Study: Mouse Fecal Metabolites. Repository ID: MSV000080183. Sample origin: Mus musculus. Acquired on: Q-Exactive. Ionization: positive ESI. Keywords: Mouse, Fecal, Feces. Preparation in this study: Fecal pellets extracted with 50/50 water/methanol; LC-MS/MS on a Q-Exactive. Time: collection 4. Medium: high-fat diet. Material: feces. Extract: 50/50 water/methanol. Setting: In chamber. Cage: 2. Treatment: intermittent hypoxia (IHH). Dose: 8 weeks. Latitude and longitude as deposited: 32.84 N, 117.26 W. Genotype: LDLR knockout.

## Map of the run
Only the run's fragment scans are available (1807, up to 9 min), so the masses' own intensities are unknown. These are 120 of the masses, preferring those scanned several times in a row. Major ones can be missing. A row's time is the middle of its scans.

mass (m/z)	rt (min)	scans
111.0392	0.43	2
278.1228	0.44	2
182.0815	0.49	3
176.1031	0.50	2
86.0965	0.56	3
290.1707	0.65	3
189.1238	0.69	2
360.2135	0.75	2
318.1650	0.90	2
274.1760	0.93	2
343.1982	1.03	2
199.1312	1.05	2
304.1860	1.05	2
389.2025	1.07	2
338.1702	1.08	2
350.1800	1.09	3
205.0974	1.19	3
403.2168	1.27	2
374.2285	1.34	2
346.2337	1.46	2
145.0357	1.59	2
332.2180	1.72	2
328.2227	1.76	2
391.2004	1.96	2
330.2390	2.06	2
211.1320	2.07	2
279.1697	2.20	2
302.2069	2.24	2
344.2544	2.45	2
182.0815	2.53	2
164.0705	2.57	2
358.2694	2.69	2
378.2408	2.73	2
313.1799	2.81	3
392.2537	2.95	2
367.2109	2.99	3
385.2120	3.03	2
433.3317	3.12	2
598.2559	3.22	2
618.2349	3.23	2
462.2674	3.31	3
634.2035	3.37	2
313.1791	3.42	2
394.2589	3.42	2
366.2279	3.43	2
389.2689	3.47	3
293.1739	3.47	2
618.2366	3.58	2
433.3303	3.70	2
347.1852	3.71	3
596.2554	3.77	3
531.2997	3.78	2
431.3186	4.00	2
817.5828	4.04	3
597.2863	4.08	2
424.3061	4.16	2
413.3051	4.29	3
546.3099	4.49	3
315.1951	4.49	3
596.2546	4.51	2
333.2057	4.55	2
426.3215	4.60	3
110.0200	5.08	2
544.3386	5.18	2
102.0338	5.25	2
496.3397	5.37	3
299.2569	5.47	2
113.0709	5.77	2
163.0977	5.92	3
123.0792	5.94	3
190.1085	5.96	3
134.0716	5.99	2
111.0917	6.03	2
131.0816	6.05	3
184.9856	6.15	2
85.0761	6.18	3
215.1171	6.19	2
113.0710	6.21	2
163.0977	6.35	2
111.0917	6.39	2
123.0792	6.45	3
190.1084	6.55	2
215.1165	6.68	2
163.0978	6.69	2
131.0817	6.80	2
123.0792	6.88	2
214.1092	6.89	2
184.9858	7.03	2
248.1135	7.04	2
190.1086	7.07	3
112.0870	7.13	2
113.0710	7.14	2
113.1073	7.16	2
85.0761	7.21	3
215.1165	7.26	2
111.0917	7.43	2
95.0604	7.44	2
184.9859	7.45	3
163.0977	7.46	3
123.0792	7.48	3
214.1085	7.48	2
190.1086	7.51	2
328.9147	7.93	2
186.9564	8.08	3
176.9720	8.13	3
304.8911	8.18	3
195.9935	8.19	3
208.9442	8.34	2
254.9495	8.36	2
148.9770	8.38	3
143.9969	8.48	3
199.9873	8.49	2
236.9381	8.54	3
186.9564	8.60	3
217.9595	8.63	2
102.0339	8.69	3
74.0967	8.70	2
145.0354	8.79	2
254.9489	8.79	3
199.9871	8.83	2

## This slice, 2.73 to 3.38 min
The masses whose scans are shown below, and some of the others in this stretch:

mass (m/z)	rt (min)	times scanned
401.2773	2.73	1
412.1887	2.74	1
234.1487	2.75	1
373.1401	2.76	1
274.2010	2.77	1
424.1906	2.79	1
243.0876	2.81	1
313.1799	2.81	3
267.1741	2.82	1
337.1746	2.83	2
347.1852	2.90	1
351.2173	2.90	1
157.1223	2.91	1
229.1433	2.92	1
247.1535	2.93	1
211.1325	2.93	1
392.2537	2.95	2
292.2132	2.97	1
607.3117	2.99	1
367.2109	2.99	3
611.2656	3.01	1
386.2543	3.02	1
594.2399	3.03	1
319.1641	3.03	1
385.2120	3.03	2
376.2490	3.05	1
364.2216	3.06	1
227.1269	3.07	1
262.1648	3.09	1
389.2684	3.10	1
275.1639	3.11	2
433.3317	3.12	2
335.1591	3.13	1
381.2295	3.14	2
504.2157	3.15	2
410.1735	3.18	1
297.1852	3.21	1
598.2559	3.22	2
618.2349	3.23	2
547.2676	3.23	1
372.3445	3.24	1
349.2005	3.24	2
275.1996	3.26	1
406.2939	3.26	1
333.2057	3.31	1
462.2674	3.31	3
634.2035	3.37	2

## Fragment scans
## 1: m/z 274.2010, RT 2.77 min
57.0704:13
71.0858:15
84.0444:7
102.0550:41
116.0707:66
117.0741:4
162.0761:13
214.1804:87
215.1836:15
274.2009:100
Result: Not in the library, but it fragments like a known compound (CCCCCCCCNC(CC(=O)O)C(=O)O) offset by +28.0313 = +C2H4. That gives C14H27NO4 ([M+H]+). Treat the relationship as a lead only.
Annotated peaks: 57.0704: C4H9+ | 71.0858: C5H11+ | 84.0444: C4H6NO+ | 102.0550: C4H8NO2+ | 116.0707: C5H10NO2+ | 162.0761: C6H12NO4+ | 214.1804: C12H24NO2+ | 274.2009: C14H28NO4+ (precursor)

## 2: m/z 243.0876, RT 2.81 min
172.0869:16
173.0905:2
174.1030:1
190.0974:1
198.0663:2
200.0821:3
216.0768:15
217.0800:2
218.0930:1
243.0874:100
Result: lumichrome, C12H10N4O2, [M+H]+, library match (level 2). SMILES Cc1cc2nc3nc(O)nc(O)c3nc2cc1C.
Annotated peaks: 172.0869: C10H10N3+ | 198.0663: C11H8N3O+ | 200.0821: C11H10N3O+ | 216.0768: C11H10N3O2+ | 243.0874: C12H11N4O2+ (precursor)

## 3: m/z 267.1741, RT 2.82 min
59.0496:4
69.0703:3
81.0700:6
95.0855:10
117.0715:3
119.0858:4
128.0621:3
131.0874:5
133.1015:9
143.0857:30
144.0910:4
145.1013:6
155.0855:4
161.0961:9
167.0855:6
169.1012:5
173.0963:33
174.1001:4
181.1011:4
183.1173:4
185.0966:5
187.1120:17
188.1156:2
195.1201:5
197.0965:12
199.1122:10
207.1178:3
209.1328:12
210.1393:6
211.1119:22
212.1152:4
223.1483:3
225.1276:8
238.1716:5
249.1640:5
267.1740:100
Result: Composition C19H23O+; not identified further.
Annotated peaks: 59.0496: C3H7O+ | 69.0703: C5H9+ | 81.0700: C6H9+ | 95.0855: C7H11+ | 119.0858: C9H11+ | 133.1015: C10H13+ | 143.0857: C11H11+ | 145.1013: C11H13+ | 155.0855: C12H11+ | 161.0961: C11H13O+ | 167.0855: C13H11+ | 169.1012: C13H13+ | 173.0963: C12H13O+ | 181.1011: C14H13+ | 183.1173: C14H15+ | 185.0966: C13H13O+ | 187.1120: C13H15O+ | 197.0965: C14H13O+ | 199.1122: C14H15O+ | 207.1178: C16H15+ | 209.1328: C16H17+ | 210.1393: C16H18+• | 211.1119: C15H15O+ | 223.1483: C17H19+ | 225.1276: C16H17O+ | 238.1716: C18H22+• | 249.1640: C19H21+ | 267.1740: C19H23O+ (precursor)

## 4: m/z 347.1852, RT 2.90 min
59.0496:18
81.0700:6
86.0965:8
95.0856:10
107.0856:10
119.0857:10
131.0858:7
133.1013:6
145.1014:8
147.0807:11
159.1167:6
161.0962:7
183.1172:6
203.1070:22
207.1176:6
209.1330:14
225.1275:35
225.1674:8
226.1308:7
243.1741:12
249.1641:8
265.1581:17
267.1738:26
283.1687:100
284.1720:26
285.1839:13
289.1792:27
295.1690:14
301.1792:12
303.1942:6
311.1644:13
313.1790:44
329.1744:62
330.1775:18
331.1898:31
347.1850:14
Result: Composition C20H27O5+; not identified further.
Annotated peaks: 59.0496: C3H7O+ | 81.0700: C6H9+ | 95.0856: C7H11+ | 107.0856: C8H11+ | 119.0857: C9H11+ | 131.0858: C10H11+ | 133.1013: C10H13+ | 145.1014: C11H13+ | 147.0807: C10H11O+ | 159.1167: C12H15+ | 161.0962: C11H13O+ | 183.1172: C14H15+ | 203.1070: C13H15O2+ | 209.1330: C16H17+ | 225.1275: C16H17O+ | 243.1741: C17H23O+ | 249.1641: C19H21+ | 265.1581: C19H21O+ | 267.1738: C19H23O+ | 283.1687: C19H23O2+ | 285.1839: C19H25O2+ | 289.1792: C18H25O3+ | 301.1792: C19H25O3+ | 303.1942: C19H27O3+ | 311.1644: C20H23O3+ | 329.1744: C20H25O4+ | 347.1850: C20H27O5+ (precursor)

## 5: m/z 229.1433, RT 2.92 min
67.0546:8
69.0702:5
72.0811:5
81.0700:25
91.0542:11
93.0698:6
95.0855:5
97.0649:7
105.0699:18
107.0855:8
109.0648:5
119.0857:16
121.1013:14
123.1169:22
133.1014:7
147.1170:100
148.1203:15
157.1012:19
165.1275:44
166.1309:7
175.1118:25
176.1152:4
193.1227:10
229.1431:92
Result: Composition C12H21O4+; not identified further.
Annotated peaks: 67.0546: C5H7+ | 69.0702: C5H9+ | 81.0700: C6H9+ | 91.0542: C7H7+ | 93.0698: C7H9+ | 95.0855: C7H11+ | 97.0649: C6H9O+ | 105.0699: C8H9+ | 107.0855: C8H11+ | 109.0648: C7H9O+ | 119.0857: C9H11+ | 121.1013: C9H13+ | 123.1169: C9H15+ | 133.1014: C10H13+ | 147.1170: C11H15+ | 157.1012: C12H13+ | 165.1275: C11H17O+ | 175.1118: C12H15O+ | 193.1227: C12H17O2+ | 229.1431: C12H21O4+ (precursor)

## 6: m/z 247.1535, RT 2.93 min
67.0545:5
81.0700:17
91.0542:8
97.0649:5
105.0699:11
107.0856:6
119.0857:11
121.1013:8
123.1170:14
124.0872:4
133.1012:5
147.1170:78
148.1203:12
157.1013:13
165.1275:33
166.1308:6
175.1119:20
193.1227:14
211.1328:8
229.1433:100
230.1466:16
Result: Ion C12H23O5+, likely [M+H]+ of C12H22O5; structure open.
Annotated peaks: 67.0545: C5H7+ | 81.0700: C6H9+ | 91.0542: C7H7+ | 97.0649: C6H9O+ | 105.0699: C8H9+ | 107.0856: C8H11+ | 119.0857: C9H11+ | 121.1013: C9H13+ | 123.1170: C9H15+ | 133.1012: C10H13+ | 147.1170: C11H15+ | 157.1013: C12H13+ | 165.1275: C11H17O+ | 175.1119: C12H15O+ | 193.1227: C12H17O2+ | 211.1328: C12H19O3+ | 229.1433: C12H21O4+
Candidates for C12H22O5 [M+H]+, with the chance of each: 3-hydroxydodecanedioic acid, O=C(O)CCCCCCCCC(O)CC(=O)O: 0.43 | 6-hydroxydodecanedioic acid, O=C(O)CCCCCC(O)CCCCC(=O)O: 0.08 | 5-hydroxydodecanedioic acid, O=C(O)CCCCCCC(O)CCCC(=O)O: 0.05 | something else: 0.44

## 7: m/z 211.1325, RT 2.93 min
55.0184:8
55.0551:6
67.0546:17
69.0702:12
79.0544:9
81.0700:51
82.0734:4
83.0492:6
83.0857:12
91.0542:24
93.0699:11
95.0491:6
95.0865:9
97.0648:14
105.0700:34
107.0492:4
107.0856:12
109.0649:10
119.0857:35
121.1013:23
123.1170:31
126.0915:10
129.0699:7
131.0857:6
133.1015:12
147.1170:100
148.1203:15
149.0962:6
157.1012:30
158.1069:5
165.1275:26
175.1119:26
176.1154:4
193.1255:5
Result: Elutes with scan 6, and the two masses fit one molecule, C12H22O5, as [M+H]+ there and [M+H-2H2O]+ here. The ion is then C12H19O3+.
Annotated peaks: 55.0184: C3H3O+ | 55.0551: C4H7+ | 67.0546: C5H7+ | 69.0702: C5H9+ | 79.0544: C6H7+ | 81.0700: C6H9+ | 83.0492: C5H7O+ | 83.0857: C6H11+ | 91.0542: C7H7+ | 93.0699: C7H9+ | 95.0491: C6H7O+ | 95.0865: C7H11+ | 97.0648: C6H9O+ | 105.0700: C8H9+ | 107.0492: C7H7O+ | 107.0856: C8H11+ | 109.0649: C7H9O+ | 119.0857: C9H11+ | 121.1013: C9H13+ | 123.1170: C9H15+ | 129.0699: C10H9+ | 131.0857: C10H11+ | 133.1015: C10H13+ | 147.1170: C11H15+ | 149.0962: C10H13O+ | 157.1012: C12H13+ | 165.1275: C11H17O+ | 175.1119: C12H15O+

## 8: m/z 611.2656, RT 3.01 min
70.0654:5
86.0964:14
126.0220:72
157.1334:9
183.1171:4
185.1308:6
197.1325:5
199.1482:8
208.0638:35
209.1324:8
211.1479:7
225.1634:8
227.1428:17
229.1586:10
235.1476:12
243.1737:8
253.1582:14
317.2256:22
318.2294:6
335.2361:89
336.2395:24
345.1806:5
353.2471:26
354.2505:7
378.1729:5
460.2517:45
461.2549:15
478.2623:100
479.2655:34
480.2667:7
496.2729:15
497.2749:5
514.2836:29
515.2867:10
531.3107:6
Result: Ion C26H47N2O10S2+, likely [M+NH4]+ of C26H43NO10S2; structure open. Likely class: Steroids and steroid derivatives.
Annotated peaks: 70.0654: C4H8N+ | 86.0964: C5H12N+ | 126.0220: C2H8NO3S+ | 157.1334: C8H17N2O+ | 183.1171: C14H15+ | 197.1325: C15H17+ | 199.1482: C15H19+ | 208.0638: C7H14NO4S+ | 211.1479: C16H19+ | 225.1634: C17H21+ | 227.1428: C16H19O+ | 229.1586: C16H21O+ | 243.1737: C17H23O+ | 496.2729: C23H46NO6S2+ | 514.2836: C26H44NO7S+ | 531.3107: C26H47N2O7S+

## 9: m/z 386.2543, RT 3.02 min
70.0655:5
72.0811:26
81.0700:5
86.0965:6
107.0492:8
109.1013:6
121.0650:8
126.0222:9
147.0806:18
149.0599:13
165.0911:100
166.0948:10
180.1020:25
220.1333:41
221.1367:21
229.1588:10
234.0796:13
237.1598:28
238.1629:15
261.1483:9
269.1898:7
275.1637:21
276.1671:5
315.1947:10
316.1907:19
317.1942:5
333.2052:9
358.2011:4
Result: Tentative composition C20H36NO6+. A better scan would help confirm this.
Annotated peaks: 81.0700: C6H9+ | 107.0492: C7H7O+ | 109.1013: C8H13+ | 121.0650: C8H9O+ | 147.0806: C10H11O+ | 149.0599: C9H9O2+ | 165.0911: C10H13O2+ | 180.1020: C10H14NO2+ | 269.1898: C19H25O+ | 275.1637: C17H23O3+ | 315.1947: C20H27O3+ | 316.1907: C19H26NO3+ | 333.2052: C20H29O4+

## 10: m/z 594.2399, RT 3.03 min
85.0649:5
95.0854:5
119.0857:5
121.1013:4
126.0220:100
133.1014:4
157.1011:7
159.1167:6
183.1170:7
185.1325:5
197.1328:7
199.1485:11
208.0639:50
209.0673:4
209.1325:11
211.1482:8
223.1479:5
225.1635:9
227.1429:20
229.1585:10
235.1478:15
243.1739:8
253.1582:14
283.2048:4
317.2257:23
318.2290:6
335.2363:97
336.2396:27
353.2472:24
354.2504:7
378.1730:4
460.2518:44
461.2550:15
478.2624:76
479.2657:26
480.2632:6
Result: Comes out with scan 8, and the two masses fit one molecule, C26H43NO10S2, as [M+NH4]+ there and [M+H]+ here. So this ion is probably C26H44NO10S2+.
Annotated peaks: 85.0649: C5H9O+ | 95.0854: C7H11+ | 119.0857: C9H11+ | 121.1013: C9H13+ | 126.0220: C2H8NO3S+ | 133.1014: C10H13+ | 157.1011: C12H13+ | 159.1167: C12H15+ | 183.1170: C14H15+ | 185.1325: C14H17+ | 197.1328: C15H17+ | 199.1485: C15H19+ | 208.0639: C7H14NO4S+ | 209.1325: C16H17+ | 211.1482: C16H19+ | 223.1479: C17H19+ | 225.1635: C17H21+ | 227.1429: C16H19O+ | 229.1585: C16H21O+ | 235.1478: C18H19+ | 243.1739: C17H23O+ | 253.1582: C18H21O+ | 283.2048: C20H27O+ | 317.2257: C24H29+ | 335.2363: C24H31O+ | 353.2472: C24H33O2+ | 378.1730: C20H28NO4S+

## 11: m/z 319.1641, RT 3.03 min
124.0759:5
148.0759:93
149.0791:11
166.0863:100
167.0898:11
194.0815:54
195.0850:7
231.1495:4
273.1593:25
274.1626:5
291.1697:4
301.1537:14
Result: Ion C17H23N2O4+, likely [M+H]+ of C17H22N2O4; structure open.
Annotated peaks: 124.0759: C7H10NO+ | 148.0759: C9H10NO+ | 166.0863: C9H12NO2+ | 194.0815: C10H12NO3+ | 231.1495: C14H19N2O+ | 273.1593: C16H21N2O2+ | 291.1697: C16H23N2O3+ | 301.1537: C17H21N2O3+

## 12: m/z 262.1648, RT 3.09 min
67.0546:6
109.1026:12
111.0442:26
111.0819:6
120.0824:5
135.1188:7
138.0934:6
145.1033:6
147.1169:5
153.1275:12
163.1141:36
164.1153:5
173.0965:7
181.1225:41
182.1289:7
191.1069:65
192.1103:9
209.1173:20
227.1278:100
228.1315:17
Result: Ion C12H24NO5+, likely [M+NH4]+ of C12H20O5; structure open.
Annotated peaks: 67.0546: C5H7+ | 111.0442: C6H7O2+ | 147.1169: C11H15+ | 153.1275: C10H17O+ | 173.0965: C12H13O+ | 181.1225: C11H17O2+ | 191.1069: C12H15O2+ | 209.1173: C12H17O3+ | 227.1278: C12H19O4+

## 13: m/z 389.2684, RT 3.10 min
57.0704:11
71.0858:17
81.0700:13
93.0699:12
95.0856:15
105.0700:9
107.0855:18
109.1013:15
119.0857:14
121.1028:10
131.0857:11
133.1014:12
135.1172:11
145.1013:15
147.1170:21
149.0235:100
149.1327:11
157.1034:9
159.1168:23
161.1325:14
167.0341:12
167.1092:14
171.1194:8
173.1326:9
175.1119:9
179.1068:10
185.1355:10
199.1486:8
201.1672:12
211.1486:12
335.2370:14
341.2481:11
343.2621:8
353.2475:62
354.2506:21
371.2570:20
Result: Composition C24H37O4+; not identified further.
Annotated peaks: 57.0704: C4H9+ | 71.0858: C5H11+ | 81.0700: C6H9+ | 93.0699: C7H9+ | 95.0856: C7H11+ | 105.0700: C8H9+ | 107.0855: C8H11+ | 109.1013: C8H13+ | 119.0857: C9H11+ | 131.0857: C10H11+ | 133.1014: C10H13+ | 135.1172: C10H15+ | 145.1013: C11H13+ | 147.1170: C11H15+ | 149.0235: C8H5O3+ | 149.1327: C11H17+ | 159.1168: C12H15+ | 161.1325: C12H17+ | 167.0341: C8H7O4+ | 173.1326: C13H17+ | 175.1119: C12H15O+ | 179.1068: C11H15O2+ | 199.1486: C15H19+ | 211.1486: C16H19+ | 335.2370: C24H31O+ | 341.2481: C23H33O2+ | 343.2621: C23H35O2+ | 353.2475: C24H33O2+ | 371.2570: C24H35O3+

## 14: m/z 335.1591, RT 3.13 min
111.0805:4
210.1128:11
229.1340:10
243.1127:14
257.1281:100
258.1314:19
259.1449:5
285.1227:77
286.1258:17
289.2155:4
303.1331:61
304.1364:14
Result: Ion C17H23N2O5+, likely [M+H]+ of C17H22N2O5; structure open.
Annotated peaks: 111.0805: C7H11O+ | 210.1128: C11H16NO3+ | 229.1340: C14H17N2O+ | 243.1127: C14H15N2O2+ | 257.1281: C15H17N2O2+ | 259.1449: C15H19N2O2+ | 285.1227: C16H17N2O3+ | 303.1331: C16H19N2O4+

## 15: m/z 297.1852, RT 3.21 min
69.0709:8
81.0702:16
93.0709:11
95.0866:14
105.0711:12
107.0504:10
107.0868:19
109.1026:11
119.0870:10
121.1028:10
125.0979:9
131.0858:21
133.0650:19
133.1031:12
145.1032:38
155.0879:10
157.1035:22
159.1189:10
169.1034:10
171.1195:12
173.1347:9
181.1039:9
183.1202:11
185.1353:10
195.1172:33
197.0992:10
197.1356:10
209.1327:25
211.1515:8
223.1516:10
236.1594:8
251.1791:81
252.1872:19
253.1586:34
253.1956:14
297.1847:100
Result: Composition C20H25O2+; not identified further.
Annotated peaks: 69.0709: C5H9+ | 81.0702: C6H9+ | 93.0709: C7H9+ | 95.0866: C7H11+ | 105.0711: C8H9+ | 107.0504: C7H7O+ | 107.0868: C8H11+ | 131.0858: C10H11+ | 133.0650: C9H9O+ | 195.1172: C15H15+ | 209.1327: C16H17+ | 251.1791: C19H23+ | 252.1872: C19H24+• | 253.1586: C18H21O+ | 253.1956: C19H25+ | 297.1847: C20H25O2+ (precursor)

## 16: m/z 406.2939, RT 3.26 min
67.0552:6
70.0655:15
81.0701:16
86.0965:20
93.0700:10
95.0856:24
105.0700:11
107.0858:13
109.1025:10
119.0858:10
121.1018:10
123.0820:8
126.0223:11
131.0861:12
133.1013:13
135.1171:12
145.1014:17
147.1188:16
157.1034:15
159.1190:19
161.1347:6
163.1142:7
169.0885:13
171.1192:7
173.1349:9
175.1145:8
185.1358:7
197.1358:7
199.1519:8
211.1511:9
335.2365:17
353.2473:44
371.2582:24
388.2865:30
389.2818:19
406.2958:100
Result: Composition C24H40NO4+; not identified further.
Annotated peaks: 67.0552: C5H7+ | 70.0655: C4H8N+ | 81.0701: C6H9+ | 86.0965: C5H12N+ | 93.0700: C7H9+ | 95.0856: C7H11+ | 105.0700: C8H9+ | 107.0858: C8H11+ | 119.0858: C9H11+ | 121.1018: C9H13+ | 131.0861: C10H11+ | 133.1013: C10H13+ | 135.1171: C10H15+ | 145.1014: C11H13+ | 169.0885: C12H11N+• | 335.2365: C24H31O+ | 353.2473: C24H33O2+ | 371.2582: C24H35O3+ | 388.2865: C24H38NO3+ | 406.2958: C24H40NO4+ (precursor)

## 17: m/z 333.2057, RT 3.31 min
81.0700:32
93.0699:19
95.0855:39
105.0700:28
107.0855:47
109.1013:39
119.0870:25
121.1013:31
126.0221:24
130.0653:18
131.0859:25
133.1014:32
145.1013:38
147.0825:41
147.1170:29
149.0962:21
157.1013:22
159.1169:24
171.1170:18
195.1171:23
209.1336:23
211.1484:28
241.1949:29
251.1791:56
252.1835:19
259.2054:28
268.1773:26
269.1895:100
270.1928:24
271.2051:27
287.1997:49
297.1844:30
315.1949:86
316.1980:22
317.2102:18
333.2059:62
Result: Ion C20H29O4+, likely [M+H]+ of C20H28O4; structure open.
Annotated peaks: 81.0700: C6H9+ | 93.0699: C7H9+ | 95.0855: C7H11+ | 105.0700: C8H9+ | 107.0855: C8H11+ | 109.1013: C8H13+ | 121.1013: C9H13+ | 131.0859: C10H11+ | 133.1014: C10H13+ | 145.1013: C11H13+ | 147.1170: C11H15+ | 149.0962: C10H13O+ | 157.1013: C12H13+ | 159.1169: C12H15+ | 171.1170: C13H15+ | 211.1484: C16H19+ | 241.1949: C18H25+ | 251.1791: C19H23+ | 259.2054: C18H27O+ | 269.1895: C19H25O+ | 271.2051: C19H27O+ | 287.1997: C19H27O2+ | 297.1844: C20H25O2+ | 315.1949: C20H27O3+ | 333.2059: C20H29O4+ (precursor)

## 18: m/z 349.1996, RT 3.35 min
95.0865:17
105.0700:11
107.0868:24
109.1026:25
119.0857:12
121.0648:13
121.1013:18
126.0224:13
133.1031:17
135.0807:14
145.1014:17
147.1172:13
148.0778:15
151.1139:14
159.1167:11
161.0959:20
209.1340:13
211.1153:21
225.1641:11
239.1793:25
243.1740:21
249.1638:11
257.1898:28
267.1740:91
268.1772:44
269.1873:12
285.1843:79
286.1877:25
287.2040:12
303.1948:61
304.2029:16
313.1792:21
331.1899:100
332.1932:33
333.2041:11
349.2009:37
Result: Ion C20H29O5+, likely [M+H]+ of C20H28O5; structure open. Likely class: Prenol lipids.
Annotated peaks: 95.0865: C7H11+ | 105.0700: C8H9+ | 107.0868: C8H11+ | 119.0857: C9H11+ | 121.0648: C8H9O+ | 121.1013: C9H13+ | 135.0807: C9H11O+ | 145.1014: C11H13+ | 147.1172: C11H15+ | 159.1167: C12H15+ | 161.0959: C11H13O+ | 225.1641: C17H21+ | 239.1793: C18H23+ | 243.1740: C17H23O+ | 249.1638: C19H21+ | 257.1898: C18H25O+ | 267.1740: C19H23O+ | 285.1843: C19H25O2+ | 303.1948: C19H27O3+ | 304.2029: C19H28O3+• | 313.1792: C20H25O3+ | 331.1899: C20H27O4+ | 349.2009: C20H29O5+ (precursor)

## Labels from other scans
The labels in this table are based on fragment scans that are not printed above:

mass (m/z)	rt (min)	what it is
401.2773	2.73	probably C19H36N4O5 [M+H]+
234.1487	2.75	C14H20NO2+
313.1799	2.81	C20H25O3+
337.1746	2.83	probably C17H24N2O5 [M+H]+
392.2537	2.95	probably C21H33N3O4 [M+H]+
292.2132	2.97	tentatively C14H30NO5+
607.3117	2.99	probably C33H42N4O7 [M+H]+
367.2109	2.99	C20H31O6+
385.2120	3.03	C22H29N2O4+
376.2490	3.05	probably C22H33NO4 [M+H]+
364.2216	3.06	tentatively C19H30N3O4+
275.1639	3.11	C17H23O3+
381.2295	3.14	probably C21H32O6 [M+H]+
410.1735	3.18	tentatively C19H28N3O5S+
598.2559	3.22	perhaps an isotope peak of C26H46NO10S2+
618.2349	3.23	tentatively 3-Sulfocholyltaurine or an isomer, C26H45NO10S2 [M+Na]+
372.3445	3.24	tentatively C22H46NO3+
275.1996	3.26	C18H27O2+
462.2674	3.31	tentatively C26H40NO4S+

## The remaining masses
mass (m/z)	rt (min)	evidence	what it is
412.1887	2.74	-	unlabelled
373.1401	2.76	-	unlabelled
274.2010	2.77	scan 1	probably C14H27NO4 [M+H]+
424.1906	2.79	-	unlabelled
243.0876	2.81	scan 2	putatively lumichrome, C12H10N4O2 [M+H]+
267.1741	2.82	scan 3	C19H23O+
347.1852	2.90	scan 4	C20H27O5+
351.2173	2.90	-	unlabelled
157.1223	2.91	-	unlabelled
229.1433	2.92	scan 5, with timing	probably [M+H-H2O]+ of the molecule that gives 247.1535 (C12H22O5)
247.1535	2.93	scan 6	probably C12H22O5 [M+H]+
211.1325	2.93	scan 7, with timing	probably [M+H-2H2O]+ of the molecule that gives 247.1535 (C12H22O5)
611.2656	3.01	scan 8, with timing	probably [M+NH4]+ of the molecule that gives 594.2399 (C26H43NO10S2)
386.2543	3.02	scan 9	tentatively C20H36NO6+
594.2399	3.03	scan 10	probably C26H43NO10S2 [M+H]+
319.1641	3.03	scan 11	probably C17H22N2O4 [M+H]+
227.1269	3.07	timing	probably [M+H-H2O]+ of the molecule that gives 262.1648 (C12H20O5)
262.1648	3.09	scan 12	probably C12H20O5 [M+NH4]+
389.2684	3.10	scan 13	C24H37O4+
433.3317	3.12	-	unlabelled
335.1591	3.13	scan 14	probably C17H22N2O5 [M+H]+
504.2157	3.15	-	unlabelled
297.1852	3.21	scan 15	C20H25O2+
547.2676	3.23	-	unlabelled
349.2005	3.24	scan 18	probably C20H28O5 [M+H]+
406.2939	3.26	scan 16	C24H40NO4+
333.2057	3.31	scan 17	probably C20H28O4 [M+H]+
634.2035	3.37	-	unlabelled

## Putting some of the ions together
- At 2.93 min, 3 masses probably come from one molecule, C12H22O5: 247.1535 [M+H]+, 229.1433 [M+H-H2O]+ and 211.1325 [M+H-2H2O]+.
- At 3.03 min, 2 masses probably come from one molecule, C26H43NO10S2: 594.2399 [M+H]+ and 611.2656 [M+NH4]+.
- At 3.09 min, 2 masses probably come from one molecule, C12H20O5: 262.1648 [M+NH4]+ and 227.1269 [M+H-H2O]+.